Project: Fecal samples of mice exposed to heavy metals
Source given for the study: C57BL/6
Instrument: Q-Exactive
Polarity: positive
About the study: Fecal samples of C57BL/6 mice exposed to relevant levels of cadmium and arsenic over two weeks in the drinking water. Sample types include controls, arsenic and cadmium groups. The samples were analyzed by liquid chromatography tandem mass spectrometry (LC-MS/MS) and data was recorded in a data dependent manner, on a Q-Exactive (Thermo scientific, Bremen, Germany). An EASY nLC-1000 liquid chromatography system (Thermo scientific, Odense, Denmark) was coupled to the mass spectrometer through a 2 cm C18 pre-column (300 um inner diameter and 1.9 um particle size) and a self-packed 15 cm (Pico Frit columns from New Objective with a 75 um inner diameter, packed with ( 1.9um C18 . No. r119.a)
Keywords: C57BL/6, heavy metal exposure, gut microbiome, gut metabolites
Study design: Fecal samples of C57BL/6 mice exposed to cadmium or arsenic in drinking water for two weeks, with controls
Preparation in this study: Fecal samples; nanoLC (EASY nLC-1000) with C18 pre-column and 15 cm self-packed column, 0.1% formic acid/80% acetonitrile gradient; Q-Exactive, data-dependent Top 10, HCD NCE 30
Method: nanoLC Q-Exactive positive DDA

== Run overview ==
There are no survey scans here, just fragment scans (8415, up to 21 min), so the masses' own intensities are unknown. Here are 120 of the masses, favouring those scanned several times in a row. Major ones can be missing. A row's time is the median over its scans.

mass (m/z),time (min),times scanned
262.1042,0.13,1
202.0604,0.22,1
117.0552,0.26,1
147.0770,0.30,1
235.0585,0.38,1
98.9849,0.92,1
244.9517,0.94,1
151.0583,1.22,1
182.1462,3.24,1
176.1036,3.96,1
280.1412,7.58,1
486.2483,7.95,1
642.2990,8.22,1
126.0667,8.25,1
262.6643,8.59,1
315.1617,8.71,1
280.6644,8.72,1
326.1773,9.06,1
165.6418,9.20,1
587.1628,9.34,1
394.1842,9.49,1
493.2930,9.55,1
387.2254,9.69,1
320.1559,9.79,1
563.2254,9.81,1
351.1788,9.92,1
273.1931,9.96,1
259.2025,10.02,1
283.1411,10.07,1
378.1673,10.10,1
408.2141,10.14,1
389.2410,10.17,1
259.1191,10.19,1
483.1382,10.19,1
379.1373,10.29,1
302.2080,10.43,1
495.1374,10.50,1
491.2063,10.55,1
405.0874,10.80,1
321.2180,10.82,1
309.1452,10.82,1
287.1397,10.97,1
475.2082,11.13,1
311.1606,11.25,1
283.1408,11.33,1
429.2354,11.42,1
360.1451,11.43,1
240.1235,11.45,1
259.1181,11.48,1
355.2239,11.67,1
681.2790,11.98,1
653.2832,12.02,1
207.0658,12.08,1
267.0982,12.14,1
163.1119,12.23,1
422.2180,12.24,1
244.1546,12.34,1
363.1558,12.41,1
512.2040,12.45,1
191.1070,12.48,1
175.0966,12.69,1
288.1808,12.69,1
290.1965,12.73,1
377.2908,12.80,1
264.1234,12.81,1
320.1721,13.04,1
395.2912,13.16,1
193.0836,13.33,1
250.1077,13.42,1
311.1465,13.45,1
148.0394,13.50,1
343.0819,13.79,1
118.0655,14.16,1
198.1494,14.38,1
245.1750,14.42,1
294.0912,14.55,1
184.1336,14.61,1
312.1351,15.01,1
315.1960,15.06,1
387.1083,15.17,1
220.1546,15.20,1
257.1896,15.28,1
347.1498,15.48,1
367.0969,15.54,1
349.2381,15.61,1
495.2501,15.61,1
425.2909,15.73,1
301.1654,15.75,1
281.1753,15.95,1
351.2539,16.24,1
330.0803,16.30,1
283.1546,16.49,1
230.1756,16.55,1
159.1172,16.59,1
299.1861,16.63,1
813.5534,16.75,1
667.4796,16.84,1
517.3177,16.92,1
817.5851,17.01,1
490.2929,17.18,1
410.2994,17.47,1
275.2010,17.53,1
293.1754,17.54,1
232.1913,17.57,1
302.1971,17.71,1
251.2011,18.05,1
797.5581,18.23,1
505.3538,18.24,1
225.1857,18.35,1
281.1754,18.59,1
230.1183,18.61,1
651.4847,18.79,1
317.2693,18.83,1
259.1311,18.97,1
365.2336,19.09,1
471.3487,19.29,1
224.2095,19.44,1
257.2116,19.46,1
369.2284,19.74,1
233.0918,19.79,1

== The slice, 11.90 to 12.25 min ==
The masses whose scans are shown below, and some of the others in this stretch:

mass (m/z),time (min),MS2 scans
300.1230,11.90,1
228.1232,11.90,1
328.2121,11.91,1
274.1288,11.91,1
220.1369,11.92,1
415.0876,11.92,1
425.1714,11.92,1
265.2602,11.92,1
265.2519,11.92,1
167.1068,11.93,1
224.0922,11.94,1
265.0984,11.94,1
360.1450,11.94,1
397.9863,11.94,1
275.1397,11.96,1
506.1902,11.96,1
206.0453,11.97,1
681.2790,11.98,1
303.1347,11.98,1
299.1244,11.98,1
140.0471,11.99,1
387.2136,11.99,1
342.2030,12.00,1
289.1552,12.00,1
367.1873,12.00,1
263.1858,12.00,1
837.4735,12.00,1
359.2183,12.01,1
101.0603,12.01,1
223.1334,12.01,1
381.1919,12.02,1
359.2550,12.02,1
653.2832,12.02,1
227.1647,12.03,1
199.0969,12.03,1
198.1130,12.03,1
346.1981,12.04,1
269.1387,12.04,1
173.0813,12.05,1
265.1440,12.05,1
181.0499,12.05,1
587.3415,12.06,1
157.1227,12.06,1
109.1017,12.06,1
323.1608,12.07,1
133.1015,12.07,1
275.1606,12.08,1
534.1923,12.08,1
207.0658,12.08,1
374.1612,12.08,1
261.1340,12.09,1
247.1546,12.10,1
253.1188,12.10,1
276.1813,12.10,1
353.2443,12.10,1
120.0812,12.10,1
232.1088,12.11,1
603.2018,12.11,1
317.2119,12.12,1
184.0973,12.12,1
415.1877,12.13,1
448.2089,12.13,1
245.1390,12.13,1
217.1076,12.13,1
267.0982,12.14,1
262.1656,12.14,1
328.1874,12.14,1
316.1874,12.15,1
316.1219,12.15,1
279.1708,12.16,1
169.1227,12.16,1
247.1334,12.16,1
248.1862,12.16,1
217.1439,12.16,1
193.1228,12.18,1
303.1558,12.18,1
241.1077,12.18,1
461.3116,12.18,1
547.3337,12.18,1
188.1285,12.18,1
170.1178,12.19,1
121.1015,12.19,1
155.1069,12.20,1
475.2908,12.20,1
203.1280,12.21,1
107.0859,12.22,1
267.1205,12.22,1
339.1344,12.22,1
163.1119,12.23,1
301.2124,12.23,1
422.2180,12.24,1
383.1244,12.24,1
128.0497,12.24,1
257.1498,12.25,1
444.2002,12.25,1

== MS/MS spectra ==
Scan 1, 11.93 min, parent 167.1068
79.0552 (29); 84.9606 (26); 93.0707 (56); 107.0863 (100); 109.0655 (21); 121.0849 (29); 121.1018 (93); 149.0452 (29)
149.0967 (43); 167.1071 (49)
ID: Precursor loses H2O to 149.0967, CH2O2 to 121.1018, C2H4O2 to 107.0863. Tentative formulas, best first: C10H15O2+ 0.92. Assuming C10H15O2+: peaks explained: 149.0967 C10H13O+, 121.1018 C9H13+, 109.0655 C7H9O+, 107.0863 C8H11+, 93.0707 C7H9+, 79.0552 C6H7+.

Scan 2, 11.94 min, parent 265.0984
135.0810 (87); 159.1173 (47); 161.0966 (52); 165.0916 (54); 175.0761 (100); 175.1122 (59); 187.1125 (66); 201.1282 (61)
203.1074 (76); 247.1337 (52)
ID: Fragments with one fitting formula: 159.1173 C12H15+, 135.0810 C9H11O+.

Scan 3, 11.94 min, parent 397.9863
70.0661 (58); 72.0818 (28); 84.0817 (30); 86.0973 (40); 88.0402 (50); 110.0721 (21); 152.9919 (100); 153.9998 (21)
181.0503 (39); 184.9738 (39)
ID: Fragments with one fitting formula: 110.0721 C5H8N3+, 88.0402 C3H6NO2+, 86.0973 C5H12N+, 84.0817 C5H10N+, 72.0818 C4H10N+, 70.0661 C4H8N+.

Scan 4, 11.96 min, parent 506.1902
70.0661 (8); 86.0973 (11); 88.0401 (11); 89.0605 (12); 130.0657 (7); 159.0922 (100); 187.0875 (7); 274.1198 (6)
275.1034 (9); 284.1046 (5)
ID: Likely formula C22H27N5O9 ([M+H]+, ion C22H28N5O9+). Confidence 0.98. Class: Polypeptides.
Peaks:
70.0661: C4H8N+
86.0973: C5H12N+
88.0401: C3H6NO2+
89.0605: C4H9O2+
130.0657: C9H8N+
159.0922: C10H11N2+
187.0875: C11H11N2O+
274.1198: C14H16N3O3+
275.1034: C14H15N2O4+
284.1046: C15H14N3O3+

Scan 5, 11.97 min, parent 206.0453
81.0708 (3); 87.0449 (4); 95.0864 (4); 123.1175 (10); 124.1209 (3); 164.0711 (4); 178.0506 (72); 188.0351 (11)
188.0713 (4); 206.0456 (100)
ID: Likely formula C10H7NO4 ([M+H]+, ion C10H8NO4+). Confidence 0.98.
Peaks:
178.0506: C9H8NO3+ loss of CO
188.0351: C10H6NO3+ loss of H2O
206.0456: C10H8NO4+ precursor

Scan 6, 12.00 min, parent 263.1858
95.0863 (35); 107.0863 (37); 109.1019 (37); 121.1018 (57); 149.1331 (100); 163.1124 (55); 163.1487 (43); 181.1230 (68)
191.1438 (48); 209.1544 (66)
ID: Precursor loses 3 H2O to 209.1544.

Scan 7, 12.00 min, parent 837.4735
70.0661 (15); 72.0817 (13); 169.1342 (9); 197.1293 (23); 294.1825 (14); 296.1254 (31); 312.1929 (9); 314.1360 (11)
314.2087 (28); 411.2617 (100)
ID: Best ion formula, uncertain: C39H65N8O12+. Confidence 0.56.
Peaks:
70.0661: C4H8N+
72.0817: C4H10N+
169.1342: C9H17N2O+
197.1293: C10H17N2O2+
294.1825: C15H24N3O3+
296.1254: C13H18N3O5+
312.1929: C15H26N3O4+
314.1360: C13H20N3O6+
314.2087: C15H28N3O4+

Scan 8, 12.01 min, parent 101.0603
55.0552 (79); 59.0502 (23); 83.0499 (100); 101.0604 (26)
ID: Likely formula C5H8O2 ([M+H]+, ion C5H9O2+). Confidence 0.95. Class: Lactones.
Peaks:
55.0552: C4H7+ loss of CH2O2
59.0502: C3H7O+ loss of C2H2O
83.0499: C5H7O+ loss of H2O
101.0604: C5H9O2+ precursor
Structure candidates for C5H8O2 [M+H]+, most likely first:
0.47 5-valerolactone, O=C1CCCCO1
0.09 pent-2-enoic acid, CCC=CC(=O)O
0.05 4-ethyloxetan-2-one, CCC1CC(=O)O1
0.39 none of these

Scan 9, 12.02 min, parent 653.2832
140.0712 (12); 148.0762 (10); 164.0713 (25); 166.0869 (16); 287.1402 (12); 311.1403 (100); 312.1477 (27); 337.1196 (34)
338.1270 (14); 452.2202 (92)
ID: Fragments with one fitting formula: 140.0712 C7H10NO2+.

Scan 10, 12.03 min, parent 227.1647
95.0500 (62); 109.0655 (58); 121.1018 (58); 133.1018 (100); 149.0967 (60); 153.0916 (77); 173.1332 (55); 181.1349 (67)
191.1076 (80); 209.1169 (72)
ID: Precursor loses 3 H2O to 173.1332. Fragments with one fitting formula: 121.1018 C9H13+, 109.0655 C7H9O+, 95.0500 C6H7O+.

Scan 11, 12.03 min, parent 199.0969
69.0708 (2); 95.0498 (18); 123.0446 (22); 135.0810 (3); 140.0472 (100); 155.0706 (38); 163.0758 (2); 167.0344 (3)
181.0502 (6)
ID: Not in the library, but it fragments like a known compound (COc1cc(O)c(C(C)=O)cc1OC) offset by +2.0157 = +H2. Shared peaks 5, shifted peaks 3. Formula C10H14O4, [M+H]+. Suggests two more hydrogens (a reduced form). The scaffold is a hypothesis.
Peaks:
95.0498: C6H7O+ loss of C4H8O3
123.0446: C7H7O2+ loss of C3H8O2
140.0472: C7H8O3+•
155.0706: C8H11O3+ loss of C2H4O

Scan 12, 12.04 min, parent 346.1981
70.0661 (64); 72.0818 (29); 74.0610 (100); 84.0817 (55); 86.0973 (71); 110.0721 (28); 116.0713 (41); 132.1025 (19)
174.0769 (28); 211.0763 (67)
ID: Likely formula C15H27N3O6 ([M+H]+, ion C15H28N3O6+). Confidence 0.87.
Peaks:
70.0661: C4H8N+
72.0818: C4H10N+
74.0610: C3H8NO+
84.0817: C5H10N+
86.0973: C5H12N+
110.0721: C5H8N3+
116.0713: C5H10NO2+
132.1025: C6H14NO2+
174.0769: C7H12NO4+ loss of C8H16N2O2

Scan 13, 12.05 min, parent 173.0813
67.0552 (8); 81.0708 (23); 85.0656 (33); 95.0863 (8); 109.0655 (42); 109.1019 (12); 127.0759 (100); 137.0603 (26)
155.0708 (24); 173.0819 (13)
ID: Ion formula C8H13O4+; adduct and structure open. Confidence 0.99.
Peaks:
67.0552: C5H7+ loss of C3H6O4
81.0708: C6H9+ loss of C2H4O4
85.0656: C5H9O+ loss of C3H4O3
95.0863: C7H11+ loss of CH2O4
109.0655: C7H9O+ loss of CH2O2 + H2O
127.0759: C7H11O2+ loss of CH2O2
137.0603: C8H9O2+ loss of 2 H2O
155.0708: C8H11O3+ loss of H2O
173.0819: C8H13O4+ precursor

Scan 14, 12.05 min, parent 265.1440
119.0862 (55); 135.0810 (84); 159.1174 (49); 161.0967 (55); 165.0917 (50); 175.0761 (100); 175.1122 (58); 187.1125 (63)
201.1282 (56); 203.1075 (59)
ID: Ion formula C15H21O4+; adduct and structure open. Confidence 1.00.
Peaks:
119.0862: C9H11+ loss of C6H10O4
135.0810: C9H11O+ loss of C6H10O3
159.1174: C12H15+ loss of C3H6O4
161.0967: C11H13O+ loss of C4H8O3
165.0917: C10H13O2+ loss of C5H8O2
175.0761: C11H11O2+ loss of C4H10O2
175.1122: C12H15O+ loss of C3H6O3
187.1125: C13H15O+ loss of C2H6O3
201.1282: C14H17O+ loss of CH2O2 + H2O
203.1075: C13H15O2+ loss of C2H6O2

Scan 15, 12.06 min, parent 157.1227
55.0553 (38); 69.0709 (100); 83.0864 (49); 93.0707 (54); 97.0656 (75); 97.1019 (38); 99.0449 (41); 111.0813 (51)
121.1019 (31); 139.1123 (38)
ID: Likely formula C9H16O2 ([M+H]+, ion C9H17O2+). Confidence 0.99.
Peaks:
55.0553: C4H7+ loss of C5H10O2
69.0709: C5H9+ loss of C4H8O2
83.0864: C6H11+ loss of C3H6O2
93.0707: C7H9+
97.0656: C6H9O+ loss of C3H8O
97.1019: C7H13+ loss of C2H4O2
99.0449: C5H7O2+ loss of C4H10
111.0813: C7H11O+ loss of C2H6O
121.1019: C9H13+ loss of 2 H2O
139.1123: C9H15O+ loss of H2O

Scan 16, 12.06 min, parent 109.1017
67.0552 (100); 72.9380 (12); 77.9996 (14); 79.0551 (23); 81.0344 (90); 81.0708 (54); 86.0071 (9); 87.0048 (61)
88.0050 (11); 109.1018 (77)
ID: Ion formula C8H13+; adduct and structure open.

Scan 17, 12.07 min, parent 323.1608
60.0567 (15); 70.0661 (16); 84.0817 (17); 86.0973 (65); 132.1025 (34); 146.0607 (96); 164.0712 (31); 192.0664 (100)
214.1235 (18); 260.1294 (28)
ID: Likely formula C16H22N2O5 ([M+H]+, ion C16H23N2O5+). Confidence 0.76.
Peaks:
70.0661: C4H8N+
84.0817: C5H10N+
86.0973: C5H12N+
132.1025: C6H14NO2+ loss of C10H9NO3
146.0607: C9H8NO+ loss of C7H15NO4
164.0712: C9H10NO2+ loss of C7H13NO3
192.0664: C10H10NO3+ loss of C6H13NO2
214.1235: C14H16NO+ loss of C2H7NO4
260.1294: C15H18NO3+ loss of CH5NO2

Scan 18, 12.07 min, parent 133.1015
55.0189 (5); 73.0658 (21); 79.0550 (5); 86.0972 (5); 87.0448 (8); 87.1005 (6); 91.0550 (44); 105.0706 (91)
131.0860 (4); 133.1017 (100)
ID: Ion formula C10H13+; adduct and structure open. May be an in-source fragment. Confidence 1.00.
Peaks:
79.0550: C6H7+ loss of C4H6
91.0550: C7H7+ loss of C3H6
105.0706: C8H9+ loss of C2H4
133.1017: C10H13+ precursor

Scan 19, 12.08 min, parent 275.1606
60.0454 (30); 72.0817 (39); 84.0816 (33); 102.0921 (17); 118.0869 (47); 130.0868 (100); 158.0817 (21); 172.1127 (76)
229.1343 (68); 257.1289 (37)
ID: Likely formula C12H22N2O5 ([M+H]+, ion C12H23N2O5+). Confidence 0.95. Class: Carboxylic acids and derivatives.
Peaks:
60.0454: C2H6NO+
72.0817: C4H10N+
84.0816: C5H10N+ loss of C7H13NO5
102.0921: C5H12NO+ loss of C7H11NO4
118.0869: C5H12NO2+ loss of C7H11NO3
130.0868: C6H12NO2+ loss of C6H11NO3
158.0817: C7H12NO3+ loss of C5H11NO2
Structure candidates for C12H22N2O5 [M+H]+, most likely first:
0.35 CCCC(=O)NC(CO)C(=O)NC(C(=O)O)C(C)C
0.05 CC(C)C(=O)NC(CO)C(=O)NC(C(=O)O)C(C)C (in silico)
0.60 none of these

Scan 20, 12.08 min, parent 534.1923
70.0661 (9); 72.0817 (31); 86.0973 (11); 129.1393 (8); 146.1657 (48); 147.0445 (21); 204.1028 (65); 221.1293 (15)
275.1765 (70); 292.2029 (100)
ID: Likely formula C25H31N3O8S ([M+H]+, ion C25H32N3O8S+). Confidence 0.88. Class: Organic sulfuric acids and derivatives.
Peaks:
70.0661: C4H8N+
72.0817: C4H10N+
86.0973: C5H12N+
129.1393: C7H17N2+
146.1657: C7H20N3+
147.0445: C9H7O2+
204.1028: C12H14NO2+
221.1293: C12H17N2O2+
275.1765: C16H23N2O2+
292.2029: C16H26N3O2+
Structure candidates for C25H31N3O8S [M+H]+, most likely first:
0.12 O=C(C=Cc1ccc(O)cc1)NCCCCNCCCNC(=O)C=Cc1ccc(O)c(OS(=O)(=O)O)c1 (in silico)
0.05 O=C(C=Cc1ccc(O)cc1)NCCCCNCCCNC(=O)C=Cc1ccc(OS(=O)(=O)O)c(O)c1 (in silico)
0.83 none of these

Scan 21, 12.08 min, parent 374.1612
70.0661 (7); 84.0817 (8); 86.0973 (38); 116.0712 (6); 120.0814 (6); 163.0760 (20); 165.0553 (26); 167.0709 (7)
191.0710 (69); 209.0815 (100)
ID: Best ion formula, uncertain: C20H24NO6+. Confidence 0.90.
Peaks:
70.0661: C4H8N+
84.0817: C5H10N+
86.0973: C5H12N+
116.0712: C5H10NO2+
120.0814: C8H10N+
163.0760: C10H11O2+
165.0553: C9H9O3+
167.0709: C9H11O3+
191.0710: C11H11O3+ loss of C9H13NO3
209.0815: C11H13O4+ loss of C9H11NO2

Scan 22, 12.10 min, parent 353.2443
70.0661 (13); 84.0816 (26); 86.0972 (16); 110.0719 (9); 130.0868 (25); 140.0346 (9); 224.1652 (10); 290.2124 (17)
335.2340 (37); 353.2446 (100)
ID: Formula C19H32N2O4 ([M+H]+), rings plus double bonds: 5. No structure assigned.
Peaks:
70.0661: C4H8N+
84.0816: C5H10N+
86.0972: C5H12N+
130.0868: C6H12NO2+
140.0346: C6H6NO3+
224.1652: C13H22NO2+ loss of C6H11NO2
290.2124: C18H28NO2+ loss of CH5NO2
335.2340: C19H31N2O3+ loss of H2O
353.2446: C19H33N2O4+ precursor

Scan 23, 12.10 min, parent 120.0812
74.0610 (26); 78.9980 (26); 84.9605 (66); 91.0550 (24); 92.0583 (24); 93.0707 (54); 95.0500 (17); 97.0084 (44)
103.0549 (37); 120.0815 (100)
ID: Ion formula C8H10N+; adduct and structure open.

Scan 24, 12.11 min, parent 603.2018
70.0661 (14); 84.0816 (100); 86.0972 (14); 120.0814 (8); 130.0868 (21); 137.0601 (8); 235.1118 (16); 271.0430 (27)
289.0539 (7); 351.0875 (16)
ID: Fragments with one fitting formula: 130.0868 C6H12NO2+, 120.0814 C8H10N+, 86.0972 C5H12N+, 84.0816 C5H10N+, 70.0661 C4H8N+.

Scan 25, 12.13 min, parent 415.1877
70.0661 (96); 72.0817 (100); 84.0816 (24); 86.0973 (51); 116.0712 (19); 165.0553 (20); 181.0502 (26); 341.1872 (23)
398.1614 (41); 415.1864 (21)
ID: Best ion formula, uncertain: C22H27N2O6+. This ion alone may not settle the call. Confidence 0.82.
Peaks:
70.0661: C4H8N+
72.0817: C4H10N+
84.0816: C5H10N+
86.0973: C5H12N+
116.0712: C5H10NO2+
165.0553: C9H9O3+
181.0502: C9H9O4+
341.1872: C20H25N2O3+ loss of C2H2O3
398.1614: C22H24NO6+ loss of NH3
415.1864: C22H27N2O6+ precursor

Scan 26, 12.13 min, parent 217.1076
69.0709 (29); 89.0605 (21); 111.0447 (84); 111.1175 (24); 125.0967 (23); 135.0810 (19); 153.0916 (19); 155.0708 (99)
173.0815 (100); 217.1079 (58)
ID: Ion formula C10H17O5+; adduct and structure open. Confidence 0.99.
Peaks:
69.0709: C5H9+ loss of C5H8O5
89.0605: C4H9O2+ loss of C6H8O3
111.0447: C6H7O2+ loss of C4H10O3
111.1175: C8H15+ loss of C2H2O5
125.0967: C8H13O+ loss of C2H4O4
135.0810: C9H11O+
153.0916: C9H13O2+ loss of CH2O2 + H2O
155.0708: C8H11O3+ loss of C2H6O2
173.0815: C8H13O4+ loss of C2H4O
217.1079: C10H17O5+ precursor

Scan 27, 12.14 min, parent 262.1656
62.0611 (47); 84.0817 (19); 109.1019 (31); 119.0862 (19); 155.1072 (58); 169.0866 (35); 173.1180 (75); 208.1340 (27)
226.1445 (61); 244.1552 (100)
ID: Likely formula C12H23NO5 ([M+H]+, ion C12H24NO5+). Confidence 0.94.
Peaks:
62.0611: C2H8NO+
84.0817: C5H10N+ loss of C7H14O5
109.1019: C8H13+ loss of C4H11NO5
119.0862: C9H11+
155.1072: C9H15O2+ loss of C3H9NO3
169.0866: C9H13O3+
173.1180: C9H17O3+ loss of C3H7NO2
208.1340: C12H18NO2+ loss of 3 H2O
226.1445: C12H20NO3+ loss of 2 H2O
244.1552: C12H22NO4+ loss of H2O

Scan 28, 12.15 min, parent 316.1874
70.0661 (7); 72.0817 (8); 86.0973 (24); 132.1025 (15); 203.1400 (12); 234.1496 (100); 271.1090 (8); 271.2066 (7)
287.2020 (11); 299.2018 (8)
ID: Ion formula C14H26N3O5+; adduct and structure open. This ion alone may not settle the call.

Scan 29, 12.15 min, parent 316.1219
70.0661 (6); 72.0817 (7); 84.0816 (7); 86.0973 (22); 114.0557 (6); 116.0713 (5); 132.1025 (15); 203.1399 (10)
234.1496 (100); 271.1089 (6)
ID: Tentative formulas, best first: C14H22NO5S+ 0.78. If right, neutral C14H21NO5S, [M+H]+. Assuming C14H22NO5S+: peaks explained: 234.1496 C14H20NO2+, 132.1025 C6H14NO2+, 116.0713 C5H10NO2+, 114.0557 C5H8NO2+, 86.0973 C5H12N+, 84.0816 C5H10N+, 72.0817 C4H10N+, 70.0661 C4H8N+.

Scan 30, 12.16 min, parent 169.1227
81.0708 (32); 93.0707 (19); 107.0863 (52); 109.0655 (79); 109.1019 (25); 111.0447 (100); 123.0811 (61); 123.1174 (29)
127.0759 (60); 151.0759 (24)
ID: Ion formula C10H17O2+; adduct and structure open. Confidence 1.00.
Peaks:
81.0708: C6H9+ loss of C4H8O2
93.0707: C7H9+ loss of C3H8O2
107.0863: C8H11+ loss of C2H6O2
109.0655: C7H9O+ loss of C3H8O
109.1019: C8H13+ loss of C2H4O2
111.0447: C6H7O2+ loss of C4H10
123.0811: C8H11O+ loss of C2H6O
123.1174: C9H15+ loss of CH2O2
127.0759: C7H11O2+ loss of C3H6

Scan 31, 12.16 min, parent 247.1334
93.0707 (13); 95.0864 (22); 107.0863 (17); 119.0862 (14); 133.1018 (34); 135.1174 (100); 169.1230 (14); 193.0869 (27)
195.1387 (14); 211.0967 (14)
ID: The ion is best explained as C15H19O3+.
Peaks:
93.0707: C7H9+ loss of C8H10O3
95.0864: C7H11+ loss of C8H8O3
107.0863: C8H11+ loss of C7H8O3
119.0862: C9H11+ loss of C6H8O3
133.1018: C10H13+ loss of C5H6O3
135.1174: C10H15+ loss of C5H4O3
193.0869: C11H13O3+ loss of C4H6

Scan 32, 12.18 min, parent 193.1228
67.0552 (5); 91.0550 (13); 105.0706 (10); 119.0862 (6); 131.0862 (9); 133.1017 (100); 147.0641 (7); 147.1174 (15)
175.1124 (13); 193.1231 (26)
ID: Ion formula C12H17O2+; adduct and structure open. Confidence 1.00.
Peaks:
67.0552: C5H7+ loss of C7H10O2
91.0550: C7H7+ loss of C5H10O2
105.0706: C8H9+ loss of C4H8O2
119.0862: C9H11+ loss of C3H6O2
131.0862: C10H11+ loss of C2H6O2
133.1017: C10H13+ loss of C2H4O2
147.1174: C11H15+ loss of CH2O2
175.1124: C12H15O+ loss of H2O
193.1231: C12H17O2+ precursor

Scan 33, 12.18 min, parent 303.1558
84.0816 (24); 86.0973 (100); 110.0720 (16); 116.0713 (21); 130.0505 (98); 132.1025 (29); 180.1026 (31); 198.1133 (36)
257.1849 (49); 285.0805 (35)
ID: Ion formula C13H23N2O6+; adduct and structure open. Confidence 0.94. Class: Carboxylic acids and derivatives.
Peaks:
84.0816: C5H10N+
86.0973: C5H12N+
116.0713: C5H10NO2+ loss of C8H13NO4
130.0505: C5H8NO3+ loss of C8H15NO3
132.1025: C6H14NO2+ loss of C7H9NO4
180.1026: C10H14NO2+ loss of C3H9NO4
198.1133: C10H16NO3+ loss of C3H7NO3

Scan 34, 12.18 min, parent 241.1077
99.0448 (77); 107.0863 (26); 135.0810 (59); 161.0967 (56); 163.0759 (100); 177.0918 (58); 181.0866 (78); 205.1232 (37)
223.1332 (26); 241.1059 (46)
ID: Likely formula C12H16O5 ([M+H]+, ion C12H17O5+). Confidence 0.75.
Peaks:
99.0448: C5H7O2+ loss of C7H10O3
107.0863: C8H11+ loss of C4H6O5
135.0810: C9H11O+ loss of C3H6O4
161.0967: C11H13O+ loss of CH4O4
163.0759: C10H11O2+ loss of C2H6O3
177.0918: C11H13O2+ loss of CH2O2 + H2O
181.0866: C10H13O3+ loss of C2H4O2
241.1059: C12H17O5+ precursor

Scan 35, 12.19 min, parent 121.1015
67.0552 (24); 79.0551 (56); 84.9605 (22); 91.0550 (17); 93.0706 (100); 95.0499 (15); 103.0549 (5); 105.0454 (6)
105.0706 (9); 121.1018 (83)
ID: Ion formula C9H13+; adduct and structure open. Confidence 1.00.
Peaks:
67.0552: C5H7+ loss of C4H6
79.0551: C6H7+ loss of C3H6
91.0550: C7H7+ loss of C2H6
93.0706: C7H9+ loss of C2H4
105.0706: C8H9+ loss of CH4
121.1018: C9H13+ precursor

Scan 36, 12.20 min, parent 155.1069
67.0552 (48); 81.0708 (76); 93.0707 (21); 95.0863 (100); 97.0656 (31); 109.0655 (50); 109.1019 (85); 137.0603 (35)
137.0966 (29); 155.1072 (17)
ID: Ion formula C9H15O2+; adduct and structure open. Confidence 1.00.
Peaks:
67.0552: C5H7+ loss of C4H8O2
81.0708: C6H9+ loss of C3H6O2
93.0707: C7H9+ loss of C2H6O2
95.0863: C7H11+ loss of C2H4O2
97.0656: C6H9O+ loss of C3H6O
109.0655: C7H9O+ loss of C2H6O
109.1019: C8H13+ loss of CH2O2
137.0966: C9H13O+ loss of H2O
155.1072: C9H15O2+ precursor

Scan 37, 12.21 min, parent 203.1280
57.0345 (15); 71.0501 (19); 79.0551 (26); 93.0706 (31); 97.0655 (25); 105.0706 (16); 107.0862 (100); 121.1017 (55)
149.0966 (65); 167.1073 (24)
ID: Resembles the [M+H]+ spectrum of 10-Hydroxydecanoic acid (O=C(O)CCCCCCCCCO, m/z 189.1485); the precursor differs by +O -H2. (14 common, 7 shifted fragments) That gives C10H18O4 ([M+H]+). The link is tentative.
Peaks:
57.0345: C3H5O+ loss of C7H14O3
71.0501: C4H7O+ loss of C6H12O3
79.0551: C6H7+
93.0706: C7H9+
97.0655: C6H9O+ loss of C4H10O3
107.0862: C8H11+
149.0966: C10H13O+ loss of 3 H2O
167.1073: C10H15O2+ loss of 2 H2O

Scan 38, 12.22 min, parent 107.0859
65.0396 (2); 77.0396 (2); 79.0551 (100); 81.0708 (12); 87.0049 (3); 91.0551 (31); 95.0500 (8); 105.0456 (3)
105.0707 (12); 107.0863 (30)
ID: Best ion formula, uncertain: C8H11+. Confidence 0.82.
Peaks:
79.0551: C6H7+ loss of C2H4
81.0708: C6H9+ loss of C2H2
91.0551: C7H7+ loss of CH4
107.0863: C8H11+ precursor

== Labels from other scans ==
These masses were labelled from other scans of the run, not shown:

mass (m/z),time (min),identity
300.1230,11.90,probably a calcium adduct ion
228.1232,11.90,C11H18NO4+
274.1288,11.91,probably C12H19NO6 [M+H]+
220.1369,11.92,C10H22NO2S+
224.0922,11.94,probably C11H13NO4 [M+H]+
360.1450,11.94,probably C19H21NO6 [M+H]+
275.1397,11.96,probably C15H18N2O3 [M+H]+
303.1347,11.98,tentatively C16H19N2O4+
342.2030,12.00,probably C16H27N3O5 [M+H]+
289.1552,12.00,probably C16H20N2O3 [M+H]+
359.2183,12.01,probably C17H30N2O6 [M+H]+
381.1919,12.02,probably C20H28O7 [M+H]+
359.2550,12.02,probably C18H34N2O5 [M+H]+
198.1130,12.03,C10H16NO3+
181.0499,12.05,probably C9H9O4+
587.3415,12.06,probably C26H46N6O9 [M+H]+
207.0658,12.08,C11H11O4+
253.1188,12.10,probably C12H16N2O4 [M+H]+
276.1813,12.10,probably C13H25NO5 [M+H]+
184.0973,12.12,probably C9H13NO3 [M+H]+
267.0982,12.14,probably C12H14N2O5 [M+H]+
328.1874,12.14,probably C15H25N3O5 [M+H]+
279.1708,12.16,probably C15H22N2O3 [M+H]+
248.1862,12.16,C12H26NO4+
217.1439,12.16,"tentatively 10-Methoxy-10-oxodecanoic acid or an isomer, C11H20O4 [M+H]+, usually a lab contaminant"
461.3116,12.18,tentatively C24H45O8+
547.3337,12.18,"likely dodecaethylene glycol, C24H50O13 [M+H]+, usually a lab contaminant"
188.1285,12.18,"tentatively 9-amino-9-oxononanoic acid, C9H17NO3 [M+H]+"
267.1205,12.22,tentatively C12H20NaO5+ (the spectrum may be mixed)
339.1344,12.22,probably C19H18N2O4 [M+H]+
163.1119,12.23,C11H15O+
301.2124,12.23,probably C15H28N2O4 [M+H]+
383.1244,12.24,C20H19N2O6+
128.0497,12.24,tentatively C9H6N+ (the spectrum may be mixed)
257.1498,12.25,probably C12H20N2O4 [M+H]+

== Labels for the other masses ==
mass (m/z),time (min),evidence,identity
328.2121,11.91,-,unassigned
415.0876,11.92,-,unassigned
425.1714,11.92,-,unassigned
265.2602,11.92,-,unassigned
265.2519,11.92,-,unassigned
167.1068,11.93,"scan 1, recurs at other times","unassigned (perhaps background, or a peak's tail)"
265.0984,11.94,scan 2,unassigned
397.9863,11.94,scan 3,unassigned
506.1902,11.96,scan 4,probably C22H27N5O9 [M+H]+
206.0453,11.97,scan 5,probably C10H7NO4 [M+H]+
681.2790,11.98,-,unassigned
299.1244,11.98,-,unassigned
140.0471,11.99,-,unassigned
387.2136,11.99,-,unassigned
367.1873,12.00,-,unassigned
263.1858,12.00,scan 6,unassigned
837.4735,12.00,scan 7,tentatively C39H65N8O12+
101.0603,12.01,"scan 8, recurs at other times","probably C5H8O2 [M+H]+ (perhaps background, or a peak's tail)"
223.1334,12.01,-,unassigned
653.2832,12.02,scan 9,unassigned
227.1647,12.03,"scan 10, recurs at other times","unassigned (perhaps background, or a peak's tail)"
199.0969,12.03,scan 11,probably C10H14O4 [M+H]+
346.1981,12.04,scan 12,probably C15H27N3O6 [M+H]+
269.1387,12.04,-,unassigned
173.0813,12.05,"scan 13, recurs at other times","C8H13O4+ (perhaps background, or a peak's tail)"
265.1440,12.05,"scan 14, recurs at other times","C15H21O4+ (perhaps background, or a peak's tail)"
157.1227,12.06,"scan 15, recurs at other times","probably C9H16O2 [M+H]+ (perhaps background, or a peak's tail)"
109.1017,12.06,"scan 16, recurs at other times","probably C8H13+ (perhaps background, or a peak's tail)"
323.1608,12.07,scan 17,probably C16H22N2O5 [M+H]+
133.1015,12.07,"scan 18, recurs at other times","C10H13+ (perhaps background, or a peak's tail)"
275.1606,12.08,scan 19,probably C12H22N2O5 [M+H]+
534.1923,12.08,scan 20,probably C25H31N3O8S [M+H]+
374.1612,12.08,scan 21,tentatively C20H24NO6+
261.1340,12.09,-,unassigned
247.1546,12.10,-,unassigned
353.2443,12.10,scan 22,probably C19H32N2O4 [M+H]+
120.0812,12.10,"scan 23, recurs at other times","probably C8H10N+ (perhaps background, or a peak's tail)"
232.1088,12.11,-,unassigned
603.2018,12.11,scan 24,unassigned
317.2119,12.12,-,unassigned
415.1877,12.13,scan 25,tentatively C22H27N2O6+
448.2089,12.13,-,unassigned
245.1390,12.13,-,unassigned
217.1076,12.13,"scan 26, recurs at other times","C10H17O5+ (perhaps background, or a peak's tail)"
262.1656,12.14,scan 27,probably C12H23NO5 [M+H]+
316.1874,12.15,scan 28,probably C14H26N3O5+
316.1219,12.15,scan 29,unassigned
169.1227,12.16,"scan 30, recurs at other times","C10H17O2+ (perhaps background, or a peak's tail)"
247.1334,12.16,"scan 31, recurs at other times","C15H19O3+ (perhaps background, or a peak's tail)"
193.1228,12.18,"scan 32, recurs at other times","C12H17O2+ (perhaps background, or a peak's tail)"
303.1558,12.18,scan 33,C13H23N2O6+
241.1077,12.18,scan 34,probably C12H16O5 [M+H]+
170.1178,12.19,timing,probably [M+H-H2O]+ of the molecule that gives 188.1285 (tentatively 9-amino-9-oxononanoic acid)
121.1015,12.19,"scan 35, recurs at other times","C9H13+ (perhaps background, or a peak's tail)"
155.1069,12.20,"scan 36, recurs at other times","C9H15O2+ (perhaps background, or a peak's tail)"
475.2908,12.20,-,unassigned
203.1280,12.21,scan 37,probably C10H18O4 [M+H]+
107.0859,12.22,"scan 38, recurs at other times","tentatively C8H11+ (perhaps background, or a peak's tail)"
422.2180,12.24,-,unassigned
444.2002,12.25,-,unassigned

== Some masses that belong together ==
- At 12.18 min, 2 masses probably come from one molecule, tentatively 9-amino-9-oxononanoic acid (C9H17NO3): 188.1285 [M+H]+ and 170.1178 [M+H-H2O]+.